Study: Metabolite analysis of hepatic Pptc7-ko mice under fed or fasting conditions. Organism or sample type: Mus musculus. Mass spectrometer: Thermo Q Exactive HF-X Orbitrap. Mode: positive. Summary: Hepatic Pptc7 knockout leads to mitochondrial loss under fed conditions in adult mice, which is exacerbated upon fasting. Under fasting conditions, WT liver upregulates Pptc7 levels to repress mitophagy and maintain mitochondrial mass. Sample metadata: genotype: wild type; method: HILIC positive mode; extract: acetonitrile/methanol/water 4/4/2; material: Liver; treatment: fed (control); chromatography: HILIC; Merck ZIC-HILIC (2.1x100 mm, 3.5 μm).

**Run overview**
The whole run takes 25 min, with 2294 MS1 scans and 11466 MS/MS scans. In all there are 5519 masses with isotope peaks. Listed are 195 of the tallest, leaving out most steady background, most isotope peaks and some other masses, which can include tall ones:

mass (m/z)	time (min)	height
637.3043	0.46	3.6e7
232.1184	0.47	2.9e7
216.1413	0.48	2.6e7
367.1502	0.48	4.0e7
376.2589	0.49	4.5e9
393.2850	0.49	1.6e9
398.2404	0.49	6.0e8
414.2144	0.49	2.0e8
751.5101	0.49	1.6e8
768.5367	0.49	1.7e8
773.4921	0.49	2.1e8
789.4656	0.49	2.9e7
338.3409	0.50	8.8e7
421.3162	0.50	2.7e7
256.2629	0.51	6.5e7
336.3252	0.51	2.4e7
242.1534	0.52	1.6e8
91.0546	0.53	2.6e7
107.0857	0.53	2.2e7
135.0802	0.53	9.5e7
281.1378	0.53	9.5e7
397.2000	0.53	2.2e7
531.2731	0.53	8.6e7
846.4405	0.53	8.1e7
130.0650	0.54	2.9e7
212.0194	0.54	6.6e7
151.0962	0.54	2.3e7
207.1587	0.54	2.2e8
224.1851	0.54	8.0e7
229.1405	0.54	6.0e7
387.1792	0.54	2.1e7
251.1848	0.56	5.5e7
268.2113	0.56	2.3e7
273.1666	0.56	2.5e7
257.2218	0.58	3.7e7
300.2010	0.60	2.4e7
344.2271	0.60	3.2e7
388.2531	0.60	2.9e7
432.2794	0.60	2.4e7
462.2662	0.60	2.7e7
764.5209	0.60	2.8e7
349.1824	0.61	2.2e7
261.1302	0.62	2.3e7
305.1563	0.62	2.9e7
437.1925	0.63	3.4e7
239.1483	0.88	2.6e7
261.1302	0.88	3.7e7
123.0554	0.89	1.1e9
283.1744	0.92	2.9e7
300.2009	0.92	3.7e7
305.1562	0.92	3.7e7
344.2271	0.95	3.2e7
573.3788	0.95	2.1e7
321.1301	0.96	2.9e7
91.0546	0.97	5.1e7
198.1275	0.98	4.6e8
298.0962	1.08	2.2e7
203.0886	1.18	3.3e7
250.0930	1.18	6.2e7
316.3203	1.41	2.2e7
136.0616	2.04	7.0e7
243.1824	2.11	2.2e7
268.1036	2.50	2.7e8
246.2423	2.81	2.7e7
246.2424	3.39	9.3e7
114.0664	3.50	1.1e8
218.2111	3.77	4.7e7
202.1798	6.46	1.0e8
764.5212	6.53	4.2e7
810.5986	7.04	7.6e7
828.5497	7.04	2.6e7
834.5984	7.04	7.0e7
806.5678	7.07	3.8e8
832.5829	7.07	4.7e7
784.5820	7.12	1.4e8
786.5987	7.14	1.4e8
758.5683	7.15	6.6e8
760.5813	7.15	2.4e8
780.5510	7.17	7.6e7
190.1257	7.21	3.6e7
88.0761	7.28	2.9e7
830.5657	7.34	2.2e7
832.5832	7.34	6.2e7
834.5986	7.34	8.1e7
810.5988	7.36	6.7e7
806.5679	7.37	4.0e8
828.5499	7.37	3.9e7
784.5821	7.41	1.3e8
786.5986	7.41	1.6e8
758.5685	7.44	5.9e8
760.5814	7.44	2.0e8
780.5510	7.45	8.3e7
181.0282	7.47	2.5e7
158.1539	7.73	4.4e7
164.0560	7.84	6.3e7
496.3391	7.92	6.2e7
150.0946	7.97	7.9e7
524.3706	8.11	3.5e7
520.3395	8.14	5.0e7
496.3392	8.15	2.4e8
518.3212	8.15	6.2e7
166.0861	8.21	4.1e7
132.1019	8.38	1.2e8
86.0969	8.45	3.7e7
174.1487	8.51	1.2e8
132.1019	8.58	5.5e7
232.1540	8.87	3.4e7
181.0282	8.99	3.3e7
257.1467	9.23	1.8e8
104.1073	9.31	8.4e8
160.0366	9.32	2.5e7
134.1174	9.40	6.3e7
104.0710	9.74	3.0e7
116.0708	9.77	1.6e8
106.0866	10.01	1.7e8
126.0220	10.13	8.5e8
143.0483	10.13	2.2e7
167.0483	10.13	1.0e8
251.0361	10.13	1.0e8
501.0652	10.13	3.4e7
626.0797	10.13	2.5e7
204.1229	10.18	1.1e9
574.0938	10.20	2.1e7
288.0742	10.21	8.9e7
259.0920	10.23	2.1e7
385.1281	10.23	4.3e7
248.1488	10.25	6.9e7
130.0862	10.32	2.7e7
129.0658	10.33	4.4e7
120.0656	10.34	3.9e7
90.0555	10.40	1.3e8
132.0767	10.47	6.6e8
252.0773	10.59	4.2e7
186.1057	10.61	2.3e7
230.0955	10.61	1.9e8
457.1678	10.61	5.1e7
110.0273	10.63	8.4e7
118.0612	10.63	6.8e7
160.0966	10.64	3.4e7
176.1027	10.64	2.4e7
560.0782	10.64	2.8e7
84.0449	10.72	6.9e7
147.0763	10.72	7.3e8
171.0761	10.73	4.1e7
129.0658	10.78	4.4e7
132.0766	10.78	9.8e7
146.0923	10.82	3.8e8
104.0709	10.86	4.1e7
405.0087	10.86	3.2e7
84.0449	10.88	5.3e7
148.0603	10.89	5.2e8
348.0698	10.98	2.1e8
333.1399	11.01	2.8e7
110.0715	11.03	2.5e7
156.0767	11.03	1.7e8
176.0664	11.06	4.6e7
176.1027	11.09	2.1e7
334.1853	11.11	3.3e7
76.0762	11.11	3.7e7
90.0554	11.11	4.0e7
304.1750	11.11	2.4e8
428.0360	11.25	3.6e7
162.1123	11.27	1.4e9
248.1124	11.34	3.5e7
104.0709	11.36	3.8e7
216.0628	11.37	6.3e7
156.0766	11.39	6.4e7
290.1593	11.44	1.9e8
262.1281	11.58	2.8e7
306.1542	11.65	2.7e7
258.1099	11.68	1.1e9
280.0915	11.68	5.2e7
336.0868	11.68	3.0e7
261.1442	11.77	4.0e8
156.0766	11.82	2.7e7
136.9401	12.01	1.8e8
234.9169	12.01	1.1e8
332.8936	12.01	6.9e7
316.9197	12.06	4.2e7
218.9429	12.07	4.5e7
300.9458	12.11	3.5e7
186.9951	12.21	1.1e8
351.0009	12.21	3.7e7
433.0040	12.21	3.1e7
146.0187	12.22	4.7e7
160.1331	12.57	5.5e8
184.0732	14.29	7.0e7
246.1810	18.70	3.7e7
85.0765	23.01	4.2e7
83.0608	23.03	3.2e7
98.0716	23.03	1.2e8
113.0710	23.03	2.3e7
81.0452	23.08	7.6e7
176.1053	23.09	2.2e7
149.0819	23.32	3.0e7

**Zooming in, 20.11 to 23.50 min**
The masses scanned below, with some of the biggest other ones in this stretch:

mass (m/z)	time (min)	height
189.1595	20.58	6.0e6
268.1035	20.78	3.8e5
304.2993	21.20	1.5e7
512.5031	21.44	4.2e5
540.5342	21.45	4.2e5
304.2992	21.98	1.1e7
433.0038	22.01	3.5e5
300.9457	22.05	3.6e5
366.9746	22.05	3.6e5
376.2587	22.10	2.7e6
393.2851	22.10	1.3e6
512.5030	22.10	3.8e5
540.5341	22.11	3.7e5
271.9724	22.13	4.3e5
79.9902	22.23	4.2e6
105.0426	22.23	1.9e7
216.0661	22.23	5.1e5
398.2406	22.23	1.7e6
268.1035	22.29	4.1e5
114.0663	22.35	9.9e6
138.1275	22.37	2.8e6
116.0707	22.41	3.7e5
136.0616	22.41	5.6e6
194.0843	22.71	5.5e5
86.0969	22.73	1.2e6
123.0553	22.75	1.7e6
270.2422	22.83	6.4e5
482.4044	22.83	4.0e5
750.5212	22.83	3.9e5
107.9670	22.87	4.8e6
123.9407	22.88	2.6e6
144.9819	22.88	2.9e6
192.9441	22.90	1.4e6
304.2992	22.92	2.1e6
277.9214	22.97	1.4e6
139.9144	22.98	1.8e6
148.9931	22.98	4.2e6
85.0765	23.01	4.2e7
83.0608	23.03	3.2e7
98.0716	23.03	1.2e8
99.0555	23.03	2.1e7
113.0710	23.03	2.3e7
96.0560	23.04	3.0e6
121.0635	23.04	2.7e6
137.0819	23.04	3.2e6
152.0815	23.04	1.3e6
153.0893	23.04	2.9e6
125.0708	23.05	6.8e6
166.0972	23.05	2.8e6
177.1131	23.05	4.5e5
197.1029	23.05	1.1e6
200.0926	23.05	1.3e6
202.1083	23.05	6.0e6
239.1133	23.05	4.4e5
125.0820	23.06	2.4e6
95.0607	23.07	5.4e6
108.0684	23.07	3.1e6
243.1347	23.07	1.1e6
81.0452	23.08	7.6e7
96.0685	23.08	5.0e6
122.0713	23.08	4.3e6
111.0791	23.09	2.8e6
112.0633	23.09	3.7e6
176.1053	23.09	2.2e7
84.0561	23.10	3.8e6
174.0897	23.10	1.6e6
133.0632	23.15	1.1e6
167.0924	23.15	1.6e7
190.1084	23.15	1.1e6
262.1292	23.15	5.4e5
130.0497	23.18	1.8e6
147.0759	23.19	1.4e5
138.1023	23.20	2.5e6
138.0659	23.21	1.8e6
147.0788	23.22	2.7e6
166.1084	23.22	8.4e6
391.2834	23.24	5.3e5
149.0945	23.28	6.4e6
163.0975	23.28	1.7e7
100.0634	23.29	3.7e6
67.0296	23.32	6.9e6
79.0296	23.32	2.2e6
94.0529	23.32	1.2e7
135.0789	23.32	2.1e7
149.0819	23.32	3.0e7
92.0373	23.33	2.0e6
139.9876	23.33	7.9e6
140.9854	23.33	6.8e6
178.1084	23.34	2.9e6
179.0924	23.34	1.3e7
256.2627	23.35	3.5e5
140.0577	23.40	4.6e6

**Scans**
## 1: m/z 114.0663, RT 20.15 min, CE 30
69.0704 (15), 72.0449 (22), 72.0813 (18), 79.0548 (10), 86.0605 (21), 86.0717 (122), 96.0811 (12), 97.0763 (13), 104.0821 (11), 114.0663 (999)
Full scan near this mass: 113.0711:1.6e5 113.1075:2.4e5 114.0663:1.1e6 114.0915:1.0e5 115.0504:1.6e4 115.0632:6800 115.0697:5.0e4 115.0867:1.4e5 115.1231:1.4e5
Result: [M+H]+ of C4H7N3O; a weak lead is Creatinine, CN1CC(=O)NC1=N or something close to it. Estimated probability 0.54. Likely class: Carboxylic acids and derivatives.
Annotated peaks: 72.0449 = C3H6NO+ (loss of CH2N2); 86.0717 = C3H8N3+ (loss of CO); 114.0663 = C4H8N3O+ (precursor)
Candidates, with the chance of each: 0.38 Creatinine, CN1CC(=O)NC1=N as [M+H]+; 0.07 Creatine, CN(CC(=O)O)C(=N)N as [M+H-H2O]+; 0.55 not listed

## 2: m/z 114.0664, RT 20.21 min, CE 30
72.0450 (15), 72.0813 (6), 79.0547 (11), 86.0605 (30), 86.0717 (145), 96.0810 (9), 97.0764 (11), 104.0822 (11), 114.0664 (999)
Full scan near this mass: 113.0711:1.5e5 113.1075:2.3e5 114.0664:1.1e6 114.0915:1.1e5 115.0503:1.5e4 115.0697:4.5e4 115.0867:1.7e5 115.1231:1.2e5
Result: [M+H]+ of C4H7N3O; a weak lead is Creatinine, CN1CC(=O)NC1=N or something close to it. Estimated probability 0.53. Likely class: Carboxylic acids and derivatives.
Annotated peaks: 72.0450 = C3H6NO+ (loss of CH2N2); 86.0717 = C3H8N3+ (loss of CO); 114.0664 = C4H8N3O+ (precursor)
Candidates, with the chance of each: 0.38 Creatinine, CN1CC(=O)NC1=N as [M+H]+; 0.07 Creatine, CN(CC(=O)O)C(=N)N as [M+H-H2O]+; 0.55 not listed

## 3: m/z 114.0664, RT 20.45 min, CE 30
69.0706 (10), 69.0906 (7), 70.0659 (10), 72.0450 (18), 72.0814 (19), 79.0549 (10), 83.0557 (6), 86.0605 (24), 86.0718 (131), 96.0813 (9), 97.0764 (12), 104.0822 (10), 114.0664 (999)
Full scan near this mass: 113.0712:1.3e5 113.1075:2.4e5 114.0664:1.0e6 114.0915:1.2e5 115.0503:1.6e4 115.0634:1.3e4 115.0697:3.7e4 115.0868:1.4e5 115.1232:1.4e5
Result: [M+H]+ of C4H7N3O; a weak lead is Creatinine, CN1CC(=O)NC1=N or something close to it. Estimated probability 0.53. Likely class: Carboxylic acids and derivatives.
Annotated peaks: 72.0450 = C3H6NO+ (loss of CH2N2); 86.0718 = C3H8N3+ (loss of CO); 114.0664 = C4H8N3O+ (precursor)
Candidates, with the chance of each: 0.38 Creatinine, CN1CC(=O)NC1=N as [M+H]+; 0.07 Creatine, CN(CC(=O)O)C(=N)N as [M+H-H2O]+; 0.55 not listed

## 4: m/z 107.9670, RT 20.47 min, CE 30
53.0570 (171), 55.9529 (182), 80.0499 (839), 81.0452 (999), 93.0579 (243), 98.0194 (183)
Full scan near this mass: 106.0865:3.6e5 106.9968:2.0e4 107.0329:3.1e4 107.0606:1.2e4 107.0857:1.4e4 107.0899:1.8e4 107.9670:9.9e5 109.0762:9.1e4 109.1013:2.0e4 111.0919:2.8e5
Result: No confident match or formula.

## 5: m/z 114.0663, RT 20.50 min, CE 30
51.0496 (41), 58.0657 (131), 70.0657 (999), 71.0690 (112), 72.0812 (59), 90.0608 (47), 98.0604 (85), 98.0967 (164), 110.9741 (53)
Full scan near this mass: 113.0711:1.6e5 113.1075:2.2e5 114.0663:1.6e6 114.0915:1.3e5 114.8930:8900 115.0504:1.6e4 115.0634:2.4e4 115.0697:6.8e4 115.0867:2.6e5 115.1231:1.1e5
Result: Ion formula C4H8N3O+; adduct and structure open. This scan alone may not settle the call.

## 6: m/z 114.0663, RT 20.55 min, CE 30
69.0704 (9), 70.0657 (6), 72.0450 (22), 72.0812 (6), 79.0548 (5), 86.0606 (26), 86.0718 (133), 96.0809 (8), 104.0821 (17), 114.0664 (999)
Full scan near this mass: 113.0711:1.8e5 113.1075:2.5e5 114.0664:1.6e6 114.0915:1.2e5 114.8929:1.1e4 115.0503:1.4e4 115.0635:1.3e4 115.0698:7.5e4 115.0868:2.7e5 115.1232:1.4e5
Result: [M+H]+ of C4H7N3O; a weak lead is Creatinine, CN1CC(=O)NC1=N or something close to it. Estimated probability 0.53. Likely class: Carboxylic acids and derivatives.
Annotated peaks: 72.0450 = C3H6NO+ (loss of CH2N2); 86.0718 = C3H8N3+ (loss of CO); 114.0664 = C4H8N3O+ (precursor)
Candidates, with the chance of each: 0.38 Creatinine, CN1CC(=O)NC1=N as [M+H]+; 0.07 Creatine, CN(CC(=O)O)C(=N)N as [M+H-H2O]+; 0.55 not listed

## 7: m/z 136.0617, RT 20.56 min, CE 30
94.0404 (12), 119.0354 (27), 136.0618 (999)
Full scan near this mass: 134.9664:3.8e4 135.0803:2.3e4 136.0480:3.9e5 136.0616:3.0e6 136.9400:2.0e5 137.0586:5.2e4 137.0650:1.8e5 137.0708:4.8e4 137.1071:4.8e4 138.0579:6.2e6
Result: Ion formula C5H6N5+; adduct and structure open. Estimated probability 1.00.
Annotated peaks: 94.0404 = C4H4N3+ (loss of CH2N2); 119.0354 = C5H3N4+ (loss of NH3); 136.0618 = C5H6N5+ (precursor)

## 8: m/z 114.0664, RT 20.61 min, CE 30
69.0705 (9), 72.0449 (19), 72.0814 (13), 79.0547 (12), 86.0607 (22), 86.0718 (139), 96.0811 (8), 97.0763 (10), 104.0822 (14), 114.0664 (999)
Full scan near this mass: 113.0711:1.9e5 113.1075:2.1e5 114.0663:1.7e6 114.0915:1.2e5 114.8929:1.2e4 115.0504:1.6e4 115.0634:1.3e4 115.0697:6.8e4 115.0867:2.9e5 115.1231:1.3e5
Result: [M+H]+ of C4H7N3O; a weak lead is Creatinine, CN1CC(=O)NC1=N or something close to it. Estimated probability 0.54. Likely class: Carboxylic acids and derivatives.
Annotated peaks: 72.0449 = C3H6NO+ (loss of CH2N2); 86.0718 = C3H8N3+ (loss of CO); 114.0664 = C4H8N3O+ (precursor)
Candidates, with the chance of each: 0.38 Creatinine, CN1CC(=O)NC1=N as [M+H]+; 0.07 Creatine, CN(CC(=O)O)C(=N)N as [M+H-H2O]+; 0.55 not listed

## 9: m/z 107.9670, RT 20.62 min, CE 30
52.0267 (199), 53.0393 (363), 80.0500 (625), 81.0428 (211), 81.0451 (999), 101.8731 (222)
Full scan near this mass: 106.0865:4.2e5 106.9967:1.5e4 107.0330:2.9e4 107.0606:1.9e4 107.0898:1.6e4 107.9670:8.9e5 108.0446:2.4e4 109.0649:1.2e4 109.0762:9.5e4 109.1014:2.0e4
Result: Not annotated.

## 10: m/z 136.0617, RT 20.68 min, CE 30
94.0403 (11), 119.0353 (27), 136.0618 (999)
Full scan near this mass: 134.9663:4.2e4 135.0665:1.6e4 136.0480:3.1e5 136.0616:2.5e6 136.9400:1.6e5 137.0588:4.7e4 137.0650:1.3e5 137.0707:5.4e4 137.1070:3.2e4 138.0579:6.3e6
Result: Ion formula C5H6N5+; adduct and structure open. Estimated probability 1.00.
Annotated peaks: 94.0403 = C4H4N3+ (loss of CH2N2); 119.0353 = C5H3N4+ (loss of NH3); 136.0618 = C5H6N5+ (precursor)

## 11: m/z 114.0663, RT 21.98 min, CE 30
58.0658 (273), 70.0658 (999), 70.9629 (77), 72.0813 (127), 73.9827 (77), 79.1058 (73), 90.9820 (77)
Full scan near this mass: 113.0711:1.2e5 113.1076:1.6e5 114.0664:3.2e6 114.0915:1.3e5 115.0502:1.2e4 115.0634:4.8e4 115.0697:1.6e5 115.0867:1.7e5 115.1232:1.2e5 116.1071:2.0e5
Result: Likely formula C4H7N3O ([M+H]+, ion C4H8N3O+).

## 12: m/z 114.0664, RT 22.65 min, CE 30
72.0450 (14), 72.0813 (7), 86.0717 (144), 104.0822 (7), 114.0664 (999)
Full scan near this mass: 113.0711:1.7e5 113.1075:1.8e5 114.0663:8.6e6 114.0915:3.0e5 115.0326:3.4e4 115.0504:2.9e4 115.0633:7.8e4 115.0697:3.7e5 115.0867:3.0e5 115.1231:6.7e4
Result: Likely Creatinine, CN1CC(=O)NC1=N or a close isomer (C4H7N3O, [M+H]+). Estimated probability 0.71.
Annotated peaks: 72.0450 = C3H6NO+ (loss of CH2N2); 86.0717 = C3H8N3+ (loss of CO); 114.0664 = C4H8N3O+ (precursor)
Candidates, with the chance of each: 0.36 Creatinine, CN1CC(=O)NC1=N as [M+H]+; 0.05 Creatine, CN(CC(=O)O)C(=N)N as [M+H-H2O]+; 0.59 not listed

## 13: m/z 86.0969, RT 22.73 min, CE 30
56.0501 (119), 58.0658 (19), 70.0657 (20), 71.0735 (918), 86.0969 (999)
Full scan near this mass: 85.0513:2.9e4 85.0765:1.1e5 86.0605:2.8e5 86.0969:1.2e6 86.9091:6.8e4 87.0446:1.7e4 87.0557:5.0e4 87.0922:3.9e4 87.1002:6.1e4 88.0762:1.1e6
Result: Ion formula probably C5H12N+. Estimated probability 0.84.
Annotated peaks: 56.0501 = C3H6N+ (loss of C2H6); 86.0969 = C5H12N+ (precursor)
Candidates, with the chance of each: 0.17 n,n,n-trimethylethenaminium, C=C[N+](C)(C)C as [M]+; 0.07 diethyl(methanidylidene)azanium, [CH-]=[N+](CC)CC as [M+H]+; 0.03 N-ethenyl-N-methylethanamine, C=CN(C)CC as [M+H]+; 0.73 not listed

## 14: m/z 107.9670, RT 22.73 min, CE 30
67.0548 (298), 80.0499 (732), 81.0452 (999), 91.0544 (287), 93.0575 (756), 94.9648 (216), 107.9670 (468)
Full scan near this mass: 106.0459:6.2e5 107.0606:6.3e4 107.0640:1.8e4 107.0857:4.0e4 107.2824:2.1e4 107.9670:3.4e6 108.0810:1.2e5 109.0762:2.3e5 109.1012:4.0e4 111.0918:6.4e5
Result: Unknown.

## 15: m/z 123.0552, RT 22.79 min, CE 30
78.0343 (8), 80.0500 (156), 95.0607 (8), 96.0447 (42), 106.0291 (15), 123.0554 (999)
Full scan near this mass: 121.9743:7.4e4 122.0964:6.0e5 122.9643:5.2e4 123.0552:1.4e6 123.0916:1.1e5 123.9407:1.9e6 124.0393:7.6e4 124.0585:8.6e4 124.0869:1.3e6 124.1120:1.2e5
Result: [M+H]+ of C6H6N2O, probably Nicotinamide, NC(=O)c1cccnc1. Estimated probability 0.73. Likely class: Pyridines and derivatives.
Annotated peaks: 78.0343 = C5H4N+ (loss of CH3NO); 80.0500 = C5H6N+ (loss of HNCO); 95.0607 = C5H7N2+ (loss of CO); 96.0447 = C5H6NO+ (loss of HCN); 106.0291 = C6H4NO+ (loss of NH3); 123.0554 = C6H7N2O+ (precursor)
Candidates for C6H6N2O [M+H]+, with the chance of each: 0.73 Nicotinamide, NC(=O)c1cccnc1; 0.27 not listed

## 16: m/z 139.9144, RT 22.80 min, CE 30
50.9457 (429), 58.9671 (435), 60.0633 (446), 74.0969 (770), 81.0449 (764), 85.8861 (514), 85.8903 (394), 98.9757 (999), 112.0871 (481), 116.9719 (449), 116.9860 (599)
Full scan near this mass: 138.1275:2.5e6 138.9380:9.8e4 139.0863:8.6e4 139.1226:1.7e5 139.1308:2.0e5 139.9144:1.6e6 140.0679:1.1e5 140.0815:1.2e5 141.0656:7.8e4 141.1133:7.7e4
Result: Likely inorganic or metal-containing ion. Estimated probability 0.65.

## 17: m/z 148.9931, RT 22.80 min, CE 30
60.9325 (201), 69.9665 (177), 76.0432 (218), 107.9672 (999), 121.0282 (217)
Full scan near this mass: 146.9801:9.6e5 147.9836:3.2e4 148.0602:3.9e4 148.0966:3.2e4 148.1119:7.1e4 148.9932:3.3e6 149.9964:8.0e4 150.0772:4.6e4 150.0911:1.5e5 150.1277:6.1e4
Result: Likely inorganic or metal-containing ion. This scan alone may not settle the call. Estimated probability 0.78.

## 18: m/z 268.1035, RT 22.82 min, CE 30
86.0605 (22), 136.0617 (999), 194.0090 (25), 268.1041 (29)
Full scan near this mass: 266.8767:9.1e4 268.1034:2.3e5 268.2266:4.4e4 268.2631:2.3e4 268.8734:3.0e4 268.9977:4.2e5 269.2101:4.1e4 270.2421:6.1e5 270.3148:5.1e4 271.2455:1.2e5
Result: [M+H]+ of C10H13N5O4; best candidate, uncertain: Adenosine, Nc1ncnc2c1ncn2C1OC(CO)C(O)C1O. Estimated probability 0.64. Likely class: Purine nucleosides.
Annotated peaks: 136.0617 = C5H6N5+; 268.1041 = C10H14N5O4+ (precursor)
Candidates for C10H13N5O4 [M+H]+, with the chance of each: 0.64 Adenosine, Nc1ncnc2c1ncn2C1OC(CO)C(O)C1O; 0.36 not listed

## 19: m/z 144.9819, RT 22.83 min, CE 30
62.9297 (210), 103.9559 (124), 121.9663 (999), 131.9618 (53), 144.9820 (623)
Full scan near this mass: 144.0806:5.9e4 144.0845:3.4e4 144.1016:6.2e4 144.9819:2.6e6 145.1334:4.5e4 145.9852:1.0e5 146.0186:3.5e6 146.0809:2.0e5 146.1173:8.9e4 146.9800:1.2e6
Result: Likely inorganic or metal-containing ion. Estimated probability 0.80.

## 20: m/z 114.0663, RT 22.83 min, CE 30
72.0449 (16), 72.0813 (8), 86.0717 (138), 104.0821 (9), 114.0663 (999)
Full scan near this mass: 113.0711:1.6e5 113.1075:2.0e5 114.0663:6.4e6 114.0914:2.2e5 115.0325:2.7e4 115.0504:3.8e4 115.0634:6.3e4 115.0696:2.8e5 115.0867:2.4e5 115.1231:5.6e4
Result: Likely Creatinine, CN1CC(=O)NC1=N or a close isomer (C4H7N3O, [M+H]+). Estimated probability 0.71.
Annotated peaks: 72.0449 = C3H6NO+ (loss of CH2N2); 86.0717 = C3H8N3+ (loss of CO); 114.0663 = C4H8N3O+ (precursor)
Candidates, with the chance of each: 0.36 Creatinine, CN1CC(=O)NC1=N as [M+H]+; 0.05 Creatine, CN(CC(=O)O)C(=N)N as [M+H-H2O]+; 0.59 not listed

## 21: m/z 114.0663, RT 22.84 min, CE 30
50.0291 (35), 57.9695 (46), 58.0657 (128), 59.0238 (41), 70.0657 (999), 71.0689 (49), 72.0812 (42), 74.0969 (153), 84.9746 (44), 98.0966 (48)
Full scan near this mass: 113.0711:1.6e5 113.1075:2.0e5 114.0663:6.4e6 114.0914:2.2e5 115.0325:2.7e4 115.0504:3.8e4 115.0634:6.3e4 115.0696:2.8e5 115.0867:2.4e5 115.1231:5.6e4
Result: Ion formula probably C4H8N3O+. This scan alone may not settle the call.

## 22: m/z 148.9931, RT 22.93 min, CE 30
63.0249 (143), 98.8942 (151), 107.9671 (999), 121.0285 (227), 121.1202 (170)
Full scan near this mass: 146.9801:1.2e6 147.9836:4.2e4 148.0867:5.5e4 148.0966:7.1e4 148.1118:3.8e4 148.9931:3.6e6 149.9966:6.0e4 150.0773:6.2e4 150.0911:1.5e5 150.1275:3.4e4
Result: Likely inorganic or metal-containing ion. This scan alone may not settle the call. Estimated probability 0.78.

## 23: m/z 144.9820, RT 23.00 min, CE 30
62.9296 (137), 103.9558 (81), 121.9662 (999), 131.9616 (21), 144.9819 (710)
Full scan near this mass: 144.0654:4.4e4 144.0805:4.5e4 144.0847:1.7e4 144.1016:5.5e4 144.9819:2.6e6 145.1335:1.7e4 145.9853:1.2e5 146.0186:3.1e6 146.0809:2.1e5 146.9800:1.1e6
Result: Likely inorganic or metal-containing ion. Estimated probability 0.80.

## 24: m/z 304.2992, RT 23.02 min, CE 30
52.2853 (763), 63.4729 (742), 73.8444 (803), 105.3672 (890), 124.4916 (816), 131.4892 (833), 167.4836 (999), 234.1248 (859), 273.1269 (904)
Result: Ion formula C21H38N+; adduct and structure open. This scan alone may not settle the call. Much of the strong signal is not assigned to this ion.

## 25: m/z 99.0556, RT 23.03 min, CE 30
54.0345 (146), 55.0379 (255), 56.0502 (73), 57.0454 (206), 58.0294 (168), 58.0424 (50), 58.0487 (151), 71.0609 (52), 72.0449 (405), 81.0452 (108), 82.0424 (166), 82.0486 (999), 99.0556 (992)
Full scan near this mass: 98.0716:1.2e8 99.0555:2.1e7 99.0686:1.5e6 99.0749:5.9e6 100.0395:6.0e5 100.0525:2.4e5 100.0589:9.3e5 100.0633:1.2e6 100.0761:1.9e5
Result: Ion formula C4H7N2O+; adduct and structure open. May be an in-source fragment.

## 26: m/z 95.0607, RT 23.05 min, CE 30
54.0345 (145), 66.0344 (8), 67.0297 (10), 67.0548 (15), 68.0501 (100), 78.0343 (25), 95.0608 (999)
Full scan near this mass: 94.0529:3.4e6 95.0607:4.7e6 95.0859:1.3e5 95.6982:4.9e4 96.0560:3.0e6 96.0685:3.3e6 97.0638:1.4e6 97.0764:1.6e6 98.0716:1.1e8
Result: Mass differences fit NH3 to 78.0343, HCN to 68.0501. Low-mass fragments fit 78.0343 C5H4N+, 67.0548 C5H7+, 67.0297 C3H3N2+, 66.0344 C4H4N+.

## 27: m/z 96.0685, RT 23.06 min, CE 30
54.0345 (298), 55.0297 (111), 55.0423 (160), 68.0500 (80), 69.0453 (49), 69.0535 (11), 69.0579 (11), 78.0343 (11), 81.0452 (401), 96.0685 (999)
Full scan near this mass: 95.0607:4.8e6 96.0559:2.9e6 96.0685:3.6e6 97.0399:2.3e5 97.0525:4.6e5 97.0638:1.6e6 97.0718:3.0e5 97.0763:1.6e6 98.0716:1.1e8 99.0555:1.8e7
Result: Low-mass fragments fit 81.0452 C4H5N2+, 69.0453 C3H5N2+, 68.0500 C4H6N+.

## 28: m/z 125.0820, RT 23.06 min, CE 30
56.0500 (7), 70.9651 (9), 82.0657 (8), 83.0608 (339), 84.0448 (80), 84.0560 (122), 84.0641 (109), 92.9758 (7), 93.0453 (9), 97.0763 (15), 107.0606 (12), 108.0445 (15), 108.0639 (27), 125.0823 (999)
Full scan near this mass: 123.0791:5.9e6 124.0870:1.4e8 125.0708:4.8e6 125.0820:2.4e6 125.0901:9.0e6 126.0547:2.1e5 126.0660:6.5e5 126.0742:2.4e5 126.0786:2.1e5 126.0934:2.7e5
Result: Low-mass fragments fit 84.0560 C3H6N3+, 84.0448 C4H6NO+, 83.0608 C4H7N2+. Commonly read as 84.0448 (glutamate or glutamine fragment), though other structures fit. The spectrum may be mixed.

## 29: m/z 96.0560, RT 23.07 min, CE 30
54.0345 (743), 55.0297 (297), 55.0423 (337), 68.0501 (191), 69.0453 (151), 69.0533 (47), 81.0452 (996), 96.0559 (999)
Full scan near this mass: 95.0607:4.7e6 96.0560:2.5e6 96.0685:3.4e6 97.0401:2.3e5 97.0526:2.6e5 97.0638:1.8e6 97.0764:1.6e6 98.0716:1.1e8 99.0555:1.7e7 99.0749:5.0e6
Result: Low-mass fragments fit 81.0452 C4H5N2+, 69.0453 C3H5N2+. The spectrum may be mixed.

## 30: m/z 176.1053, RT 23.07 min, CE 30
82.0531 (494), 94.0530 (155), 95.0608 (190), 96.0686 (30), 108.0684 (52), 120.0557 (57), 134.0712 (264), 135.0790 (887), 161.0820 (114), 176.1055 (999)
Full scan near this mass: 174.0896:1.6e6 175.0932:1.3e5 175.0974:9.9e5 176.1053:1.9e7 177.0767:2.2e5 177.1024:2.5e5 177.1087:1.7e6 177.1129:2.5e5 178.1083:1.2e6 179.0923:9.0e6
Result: Low-mass fragments fit 161.0820 C8H9N4+, 134.0712 C7H8N3+, 120.0557 C6H6N3+.

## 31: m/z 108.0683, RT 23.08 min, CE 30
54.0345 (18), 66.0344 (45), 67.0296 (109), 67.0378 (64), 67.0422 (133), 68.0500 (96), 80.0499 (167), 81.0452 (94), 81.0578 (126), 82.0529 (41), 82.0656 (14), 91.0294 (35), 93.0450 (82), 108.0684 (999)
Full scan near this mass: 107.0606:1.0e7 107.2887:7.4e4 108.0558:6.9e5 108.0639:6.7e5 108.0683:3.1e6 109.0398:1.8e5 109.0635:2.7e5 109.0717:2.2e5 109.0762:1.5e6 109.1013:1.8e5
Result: Mass differences fit HCN to 81.0578. Low-mass fragments fit 93.0450 C5H5N2+, 81.0452 C4H5N2+, 80.0499 C5H6N+, 68.0500 C4H6N+, 67.0296 C3H3N2+.

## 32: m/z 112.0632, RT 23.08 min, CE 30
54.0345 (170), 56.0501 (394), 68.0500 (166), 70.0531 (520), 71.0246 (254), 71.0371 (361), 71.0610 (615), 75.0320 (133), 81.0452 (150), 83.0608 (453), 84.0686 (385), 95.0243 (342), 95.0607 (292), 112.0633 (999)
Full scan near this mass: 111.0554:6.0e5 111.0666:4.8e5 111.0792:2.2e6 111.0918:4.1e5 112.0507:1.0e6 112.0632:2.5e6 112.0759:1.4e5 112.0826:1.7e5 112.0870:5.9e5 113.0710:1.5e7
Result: Mass differences fit CO to 84.0686, C2H2O to 70.0531. Low-mass fragments fit 95.0607 C5H7N2+, 83.0608 C4H7N2+, 81.0452 C4H5N2+, 71.0246 C2H3N2O+, 68.0500 C4H6N+.

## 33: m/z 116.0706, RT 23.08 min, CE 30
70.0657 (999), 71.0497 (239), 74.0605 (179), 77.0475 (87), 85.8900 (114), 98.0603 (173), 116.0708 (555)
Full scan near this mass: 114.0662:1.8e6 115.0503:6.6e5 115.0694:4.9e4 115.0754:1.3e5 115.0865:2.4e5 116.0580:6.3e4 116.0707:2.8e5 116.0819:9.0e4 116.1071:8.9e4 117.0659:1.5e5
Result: Likely formula C5H9NO2 ([M+H]+, ion C5H10NO2+). This scan alone may not settle the call. Estimated probability 0.85.
Annotated peaks: 70.0657 = C4H8N+ (loss of CH2O2); 71.0497 = C4H7O+ (loss of CH3NO); 74.0605 = C3H8NO+ (loss of C2H2O); 98.0603 = C5H8NO+ (loss of H2O); 116.0708 = C5H10NO2+ (precursor)

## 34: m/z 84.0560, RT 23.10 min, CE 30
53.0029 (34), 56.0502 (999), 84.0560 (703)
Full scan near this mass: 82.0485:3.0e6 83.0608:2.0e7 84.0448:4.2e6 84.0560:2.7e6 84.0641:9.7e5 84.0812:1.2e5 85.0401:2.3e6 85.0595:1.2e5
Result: Ion formula probably C3H6N3+. The spectrum may be mixed.

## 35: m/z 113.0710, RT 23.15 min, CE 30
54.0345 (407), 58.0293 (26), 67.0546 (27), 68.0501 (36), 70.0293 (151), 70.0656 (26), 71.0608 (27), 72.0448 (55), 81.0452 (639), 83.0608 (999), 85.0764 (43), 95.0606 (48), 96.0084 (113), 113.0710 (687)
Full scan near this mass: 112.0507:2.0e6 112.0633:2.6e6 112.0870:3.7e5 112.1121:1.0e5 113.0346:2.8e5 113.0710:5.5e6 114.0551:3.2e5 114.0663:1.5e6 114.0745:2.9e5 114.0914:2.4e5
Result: Likely formula C5H8N2O ([M+H]+, ion C5H9N2O+). Estimated probability 0.89.
Annotated peaks: 54.0345 = C3H4N+ (loss of C2H5NO); 70.0293 = C3H4NO+ (loss of C2H5N); 72.0448 = C3H6NO+ (loss of C2H3N); 81.0452 = C4H5N2+ (loss of CH4O); 83.0608 = C4H7N2+ (loss of CH2O); 85.0764 = C4H9N2+ (loss of CO); 95.0606 = C5H7N2+ (loss of H2O); 113.0710 = C5H9N2O+ (precursor)
Candidates for C5H8N2O [M+H]+, with the chance of each: 0.07 4-(methoxymethyl)-1H-pyrazole, COCc1cn[nH]c1; 0.05 2-methoxy-1,2-dihydropyrazine, COC1C=NC=CN1; 0.88 not listed

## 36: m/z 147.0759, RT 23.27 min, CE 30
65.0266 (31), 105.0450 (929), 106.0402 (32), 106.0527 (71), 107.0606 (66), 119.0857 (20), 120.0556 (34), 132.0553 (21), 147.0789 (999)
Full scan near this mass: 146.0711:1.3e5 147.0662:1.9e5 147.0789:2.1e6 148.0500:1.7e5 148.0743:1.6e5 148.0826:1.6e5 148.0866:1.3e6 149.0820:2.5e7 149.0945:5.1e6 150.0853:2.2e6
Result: No annotation. The spectrum may be mixed.

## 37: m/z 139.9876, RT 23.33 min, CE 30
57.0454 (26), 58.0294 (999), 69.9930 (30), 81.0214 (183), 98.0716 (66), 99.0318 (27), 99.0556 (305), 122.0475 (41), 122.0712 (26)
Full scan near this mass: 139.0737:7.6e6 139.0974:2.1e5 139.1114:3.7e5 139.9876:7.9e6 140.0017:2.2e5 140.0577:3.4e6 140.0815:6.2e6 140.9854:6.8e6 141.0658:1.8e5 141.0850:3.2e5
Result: Unknown. The spectrum may be mixed.

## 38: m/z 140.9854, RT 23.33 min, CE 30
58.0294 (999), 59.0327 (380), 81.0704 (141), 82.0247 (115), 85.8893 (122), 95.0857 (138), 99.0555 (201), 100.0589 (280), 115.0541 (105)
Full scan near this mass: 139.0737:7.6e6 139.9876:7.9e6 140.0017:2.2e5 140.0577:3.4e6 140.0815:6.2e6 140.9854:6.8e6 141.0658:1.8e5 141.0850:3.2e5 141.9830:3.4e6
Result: Not annotated.

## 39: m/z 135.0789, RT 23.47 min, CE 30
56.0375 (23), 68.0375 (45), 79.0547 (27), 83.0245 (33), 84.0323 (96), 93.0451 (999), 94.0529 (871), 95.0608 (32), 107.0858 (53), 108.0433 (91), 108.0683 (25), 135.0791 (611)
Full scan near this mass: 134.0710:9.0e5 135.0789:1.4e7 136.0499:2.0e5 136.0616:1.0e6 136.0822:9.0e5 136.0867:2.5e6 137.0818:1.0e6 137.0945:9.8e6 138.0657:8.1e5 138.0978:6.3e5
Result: Low-mass fragments fit 107.0858 C8H11+, 93.0451 C5H5N2+.

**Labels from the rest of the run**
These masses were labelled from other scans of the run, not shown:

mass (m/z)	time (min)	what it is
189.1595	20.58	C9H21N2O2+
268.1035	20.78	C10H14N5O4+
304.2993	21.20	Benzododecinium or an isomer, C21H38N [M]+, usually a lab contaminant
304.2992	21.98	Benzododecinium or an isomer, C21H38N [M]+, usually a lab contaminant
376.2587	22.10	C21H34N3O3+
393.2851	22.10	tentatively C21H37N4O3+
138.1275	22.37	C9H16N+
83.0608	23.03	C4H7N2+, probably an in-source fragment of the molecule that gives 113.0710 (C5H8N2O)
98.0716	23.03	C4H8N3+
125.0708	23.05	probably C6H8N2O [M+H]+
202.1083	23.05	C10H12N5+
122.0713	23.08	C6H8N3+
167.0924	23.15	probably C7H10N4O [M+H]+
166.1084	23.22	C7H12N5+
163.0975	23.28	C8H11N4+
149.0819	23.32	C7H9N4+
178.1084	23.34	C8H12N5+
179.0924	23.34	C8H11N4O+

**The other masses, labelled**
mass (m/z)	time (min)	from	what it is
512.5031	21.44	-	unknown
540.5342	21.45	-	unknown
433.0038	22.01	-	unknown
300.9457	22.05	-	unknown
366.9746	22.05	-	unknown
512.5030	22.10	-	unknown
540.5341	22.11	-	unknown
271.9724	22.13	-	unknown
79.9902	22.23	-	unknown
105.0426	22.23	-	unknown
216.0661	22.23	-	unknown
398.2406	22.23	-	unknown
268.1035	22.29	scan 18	tentatively Adenosine, C10H13N5O4 [M+H]+
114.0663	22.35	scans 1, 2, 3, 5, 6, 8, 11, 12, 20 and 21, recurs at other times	likely Creatinine or an isomer, C4H7N3O [M+H]+ (perhaps background, or a peak's tail)
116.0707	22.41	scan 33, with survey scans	probably an isotope peak of 114.0663, and not the ion that its scan alone suggests
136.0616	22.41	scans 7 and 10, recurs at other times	C5H6N5+ (perhaps background, or a peak's tail)
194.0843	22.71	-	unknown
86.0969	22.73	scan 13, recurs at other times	tentatively C5H12N+ (perhaps background, or a peak's tail)
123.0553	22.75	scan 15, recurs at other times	likely Nicotinamide, C6H6N2O [M+H]+ (perhaps background, or a peak's tail)
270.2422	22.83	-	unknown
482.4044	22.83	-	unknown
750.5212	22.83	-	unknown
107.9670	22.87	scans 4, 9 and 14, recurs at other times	unknown (perhaps background, or a peak's tail)
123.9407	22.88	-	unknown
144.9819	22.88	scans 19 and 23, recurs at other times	probably an inorganic or metal-containing ion (perhaps background, or a peak's tail)
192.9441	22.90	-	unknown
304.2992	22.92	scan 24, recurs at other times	probably C21H38N+ (the spectrum may be mixed) (perhaps background, or a peak's tail)
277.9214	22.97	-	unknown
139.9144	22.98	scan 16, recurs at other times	probably an inorganic or metal-containing ion (perhaps background, or a peak's tail)
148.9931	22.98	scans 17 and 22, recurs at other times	probably an inorganic or metal-containing ion (perhaps background, or a peak's tail)
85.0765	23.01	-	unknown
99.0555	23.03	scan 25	probably C4H7N2O+
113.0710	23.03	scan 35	probably C5H8N2O [M+H]+
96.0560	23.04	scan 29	unknown
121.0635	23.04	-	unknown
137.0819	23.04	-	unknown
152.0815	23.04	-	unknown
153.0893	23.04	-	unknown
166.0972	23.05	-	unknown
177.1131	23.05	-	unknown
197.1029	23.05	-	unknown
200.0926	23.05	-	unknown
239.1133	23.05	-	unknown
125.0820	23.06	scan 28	unknown
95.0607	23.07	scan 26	unknown
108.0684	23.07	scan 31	unknown
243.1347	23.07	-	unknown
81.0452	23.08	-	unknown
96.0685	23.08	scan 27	unknown
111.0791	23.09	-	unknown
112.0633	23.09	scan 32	unknown
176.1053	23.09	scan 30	unknown
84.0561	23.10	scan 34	tentatively C3H6N3+ (the spectrum may be mixed)
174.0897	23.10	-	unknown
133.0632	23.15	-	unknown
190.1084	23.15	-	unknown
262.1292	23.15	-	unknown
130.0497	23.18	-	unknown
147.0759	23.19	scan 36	unknown
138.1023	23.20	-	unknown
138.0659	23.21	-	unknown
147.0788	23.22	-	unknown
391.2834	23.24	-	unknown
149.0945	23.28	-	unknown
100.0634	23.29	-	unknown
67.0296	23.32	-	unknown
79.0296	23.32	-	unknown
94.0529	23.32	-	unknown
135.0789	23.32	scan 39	unknown
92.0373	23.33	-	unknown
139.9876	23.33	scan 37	unknown
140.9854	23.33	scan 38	unknown
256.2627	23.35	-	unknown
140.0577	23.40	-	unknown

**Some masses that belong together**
- At 23.03 min, 2 masses probably come from one molecule, C5H8N2O: 113.0710 [M+H]+ and 83.0608 fragment.